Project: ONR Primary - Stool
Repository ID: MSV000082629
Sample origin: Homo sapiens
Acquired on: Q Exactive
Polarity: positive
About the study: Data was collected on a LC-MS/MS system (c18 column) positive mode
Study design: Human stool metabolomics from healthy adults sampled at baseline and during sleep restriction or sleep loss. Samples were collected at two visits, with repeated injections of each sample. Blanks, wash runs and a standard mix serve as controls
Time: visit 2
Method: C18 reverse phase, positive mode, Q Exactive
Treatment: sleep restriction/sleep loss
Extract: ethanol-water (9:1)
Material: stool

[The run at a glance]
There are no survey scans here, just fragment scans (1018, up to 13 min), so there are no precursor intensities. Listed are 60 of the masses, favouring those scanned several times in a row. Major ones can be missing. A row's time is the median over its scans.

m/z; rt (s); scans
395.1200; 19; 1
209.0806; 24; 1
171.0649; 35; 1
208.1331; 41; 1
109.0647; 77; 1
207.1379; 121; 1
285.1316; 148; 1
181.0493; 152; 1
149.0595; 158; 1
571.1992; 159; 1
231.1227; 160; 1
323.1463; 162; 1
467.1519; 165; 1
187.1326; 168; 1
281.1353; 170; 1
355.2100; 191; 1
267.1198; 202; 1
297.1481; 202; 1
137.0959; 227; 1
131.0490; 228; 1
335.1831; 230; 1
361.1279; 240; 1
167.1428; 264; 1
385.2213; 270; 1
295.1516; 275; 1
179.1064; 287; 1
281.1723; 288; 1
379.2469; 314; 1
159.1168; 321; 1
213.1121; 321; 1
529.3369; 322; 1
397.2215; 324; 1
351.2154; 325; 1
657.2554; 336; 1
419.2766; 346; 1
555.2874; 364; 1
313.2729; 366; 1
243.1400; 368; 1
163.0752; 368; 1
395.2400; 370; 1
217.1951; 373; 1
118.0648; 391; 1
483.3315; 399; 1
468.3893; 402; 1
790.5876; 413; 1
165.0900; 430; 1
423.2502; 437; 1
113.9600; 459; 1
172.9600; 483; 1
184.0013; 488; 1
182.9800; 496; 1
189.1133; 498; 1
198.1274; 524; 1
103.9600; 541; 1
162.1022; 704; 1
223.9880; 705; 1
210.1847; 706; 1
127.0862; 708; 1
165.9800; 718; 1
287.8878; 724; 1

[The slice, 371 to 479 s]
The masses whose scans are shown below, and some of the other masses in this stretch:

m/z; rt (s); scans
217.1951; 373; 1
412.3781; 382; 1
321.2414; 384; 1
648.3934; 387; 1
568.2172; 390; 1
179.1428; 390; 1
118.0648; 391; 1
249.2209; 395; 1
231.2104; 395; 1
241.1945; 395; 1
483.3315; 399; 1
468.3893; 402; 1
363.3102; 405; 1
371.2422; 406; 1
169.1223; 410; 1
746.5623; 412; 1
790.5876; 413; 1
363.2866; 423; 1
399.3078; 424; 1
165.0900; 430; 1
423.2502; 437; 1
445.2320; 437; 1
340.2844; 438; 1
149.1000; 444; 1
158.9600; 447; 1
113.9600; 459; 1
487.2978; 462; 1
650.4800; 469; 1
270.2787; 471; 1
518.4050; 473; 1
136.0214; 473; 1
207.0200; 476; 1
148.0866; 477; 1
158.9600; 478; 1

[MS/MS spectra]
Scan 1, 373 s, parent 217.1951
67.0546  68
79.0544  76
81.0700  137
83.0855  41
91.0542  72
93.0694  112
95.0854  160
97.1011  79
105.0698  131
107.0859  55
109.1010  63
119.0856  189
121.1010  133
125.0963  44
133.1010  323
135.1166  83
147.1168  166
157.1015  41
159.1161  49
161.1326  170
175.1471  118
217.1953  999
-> Peaks explained: 161.1326 C12H17+, 147.1168 C11H15+, 133.1010 C10H13+, 119.0856 C9H11+, 95.0854 C7H11+, 81.0700 C6H9+. Composition C16H25+; not identified further. (p = 1.00)

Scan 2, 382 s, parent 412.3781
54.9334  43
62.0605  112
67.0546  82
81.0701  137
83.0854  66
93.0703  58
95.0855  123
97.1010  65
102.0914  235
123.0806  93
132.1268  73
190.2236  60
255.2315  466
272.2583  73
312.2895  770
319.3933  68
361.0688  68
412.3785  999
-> Ion C25H50NO3+, likely [M+H]+ of C25H49NO3; structure open. (p = 0.76).
Chance of each structure for C25H49NO3 [M+H]+:
CCCCCCCCCCCCCC(=O)OCCN1C(C)(C)CC(O)CC1(C)C (in silico): 0.19
not listed: 0.81

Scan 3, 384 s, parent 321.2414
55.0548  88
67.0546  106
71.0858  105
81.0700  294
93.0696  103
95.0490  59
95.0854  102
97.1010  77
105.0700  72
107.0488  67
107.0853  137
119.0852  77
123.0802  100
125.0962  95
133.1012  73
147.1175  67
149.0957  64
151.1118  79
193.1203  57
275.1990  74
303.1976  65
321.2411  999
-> Fragments: 107.0853 C8H11+, 95.0854 C7H11+, 93.0696 C7H9+, 81.0700 C6H9+, 71.0858 C5H11+, 67.0546 C5H7+. Composition C20H33O3+; not identified further. (p = 1.00)

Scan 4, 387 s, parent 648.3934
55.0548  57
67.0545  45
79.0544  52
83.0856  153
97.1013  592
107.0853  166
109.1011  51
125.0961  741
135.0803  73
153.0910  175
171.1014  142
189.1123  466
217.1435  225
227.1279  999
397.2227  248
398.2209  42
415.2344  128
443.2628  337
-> Ion C32H58NO12+, likely [M+NH4]+ of C32H54O12; structure open. (p = 0.90)

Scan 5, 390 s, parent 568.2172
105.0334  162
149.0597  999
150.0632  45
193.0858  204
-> Ion C30H34NO10+, likely [M+NH4]+ of C30H30O10; structure open. (p = 0.99).
Chance of each structure for C30H30O10 [M+NH4]+:
O=C(OCCOCCOC(=O)c1ccccc1C(=O)OCCOCCOC(=O)c1ccccc1)c1ccccc1 (in silico): 0.19
not listed: 0.81

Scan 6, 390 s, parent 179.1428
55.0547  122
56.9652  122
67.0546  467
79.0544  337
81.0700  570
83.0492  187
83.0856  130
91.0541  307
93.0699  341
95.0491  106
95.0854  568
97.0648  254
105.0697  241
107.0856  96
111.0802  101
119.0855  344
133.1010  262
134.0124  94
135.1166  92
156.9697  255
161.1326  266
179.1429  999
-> Composition C12H19O+; not identified further. (p = 1.00)

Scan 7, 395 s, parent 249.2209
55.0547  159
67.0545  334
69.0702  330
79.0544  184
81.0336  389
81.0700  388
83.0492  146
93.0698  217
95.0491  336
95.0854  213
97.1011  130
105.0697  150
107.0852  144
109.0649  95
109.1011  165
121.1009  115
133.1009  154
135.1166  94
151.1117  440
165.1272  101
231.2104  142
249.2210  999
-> Composition C17H29O+; not identified further. (p = 0.98)

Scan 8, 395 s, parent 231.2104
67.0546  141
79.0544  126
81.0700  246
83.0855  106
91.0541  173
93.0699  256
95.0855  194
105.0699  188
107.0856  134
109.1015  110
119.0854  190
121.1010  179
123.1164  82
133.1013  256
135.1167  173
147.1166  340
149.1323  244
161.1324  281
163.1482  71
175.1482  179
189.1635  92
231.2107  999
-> Peaks explained: 161.1324 C12H17+, 147.1166 C11H15+. Composition C17H27+; not identified further. (p = 1.00)

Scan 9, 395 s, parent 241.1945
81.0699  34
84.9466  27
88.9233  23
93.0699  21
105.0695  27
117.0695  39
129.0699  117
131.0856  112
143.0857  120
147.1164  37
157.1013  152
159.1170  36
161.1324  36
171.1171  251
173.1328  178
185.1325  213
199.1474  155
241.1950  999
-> Peaks explained: 199.1474 C15H19+, 185.1325 C14H17+, 173.1328 C13H17+, 171.1171 C13H15+, 157.1013 C12H13+, 143.0857 C11H11+. Composition C18H25+; not identified further. (p = 0.99)

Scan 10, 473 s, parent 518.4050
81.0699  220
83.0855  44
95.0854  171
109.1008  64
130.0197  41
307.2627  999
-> Composition C28H56NO7+; not identified further. This scan alone may not settle the call. Much of the strong signal is not assigned to this ion.

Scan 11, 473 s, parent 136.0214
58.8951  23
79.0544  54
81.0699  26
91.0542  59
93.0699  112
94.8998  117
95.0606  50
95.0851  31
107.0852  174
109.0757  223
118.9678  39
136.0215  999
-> Unassigned.

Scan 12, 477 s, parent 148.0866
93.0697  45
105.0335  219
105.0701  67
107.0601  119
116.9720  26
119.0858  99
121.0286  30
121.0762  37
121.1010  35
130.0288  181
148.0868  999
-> Losses from the precursor: HCN to 121.0762. Ion formula probably C8H10N3+.

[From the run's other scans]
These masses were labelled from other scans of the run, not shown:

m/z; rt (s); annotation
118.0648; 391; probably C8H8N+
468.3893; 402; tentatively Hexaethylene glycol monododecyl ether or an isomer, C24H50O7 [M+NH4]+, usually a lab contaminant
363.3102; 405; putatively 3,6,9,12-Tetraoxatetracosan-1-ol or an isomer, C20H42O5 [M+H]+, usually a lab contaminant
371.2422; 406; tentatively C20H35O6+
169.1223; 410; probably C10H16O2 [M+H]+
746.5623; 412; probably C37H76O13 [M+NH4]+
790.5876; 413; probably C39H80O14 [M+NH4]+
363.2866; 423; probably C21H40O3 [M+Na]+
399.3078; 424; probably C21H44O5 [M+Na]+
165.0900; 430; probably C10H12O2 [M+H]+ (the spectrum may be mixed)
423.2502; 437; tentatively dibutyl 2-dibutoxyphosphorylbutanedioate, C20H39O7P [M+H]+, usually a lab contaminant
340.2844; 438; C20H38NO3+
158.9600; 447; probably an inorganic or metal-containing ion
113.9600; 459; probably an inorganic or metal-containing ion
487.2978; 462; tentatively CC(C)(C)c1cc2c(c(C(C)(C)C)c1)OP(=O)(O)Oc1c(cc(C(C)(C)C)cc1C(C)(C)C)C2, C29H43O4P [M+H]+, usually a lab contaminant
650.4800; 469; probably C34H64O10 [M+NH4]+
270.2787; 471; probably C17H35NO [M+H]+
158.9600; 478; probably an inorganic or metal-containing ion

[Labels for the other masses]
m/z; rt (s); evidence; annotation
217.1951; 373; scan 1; C16H25+
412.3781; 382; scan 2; probably C25H49NO3 [M+H]+
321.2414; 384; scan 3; C20H33O3+
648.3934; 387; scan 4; probably C32H54O12 [M+NH4]+
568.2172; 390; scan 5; probably C30H30O10 [M+NH4]+
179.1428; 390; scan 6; C12H19O+
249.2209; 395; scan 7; C17H29O+
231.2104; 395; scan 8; C17H27+
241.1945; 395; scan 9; C18H25+
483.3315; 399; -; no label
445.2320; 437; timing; probably [M+Na]+ of the molecule that gives 423.2502 (tentatively dibutyl 2-dibutoxyphosphorylbutanedioate), usually a lab contaminant
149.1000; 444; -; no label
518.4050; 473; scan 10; probably C28H56NO7+ (the spectrum may be mixed)
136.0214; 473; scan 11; no label
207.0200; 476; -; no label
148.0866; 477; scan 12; tentatively C8H10N3+

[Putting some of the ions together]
- At 437 s, 2 masses probably come from one molecule, tentatively dibutyl 2-dibutoxyphosphorylbutanedioate (C20H39O7P), usually a lab contaminant: 423.2502 [M+H]+ and 445.2320 [M+Na]+.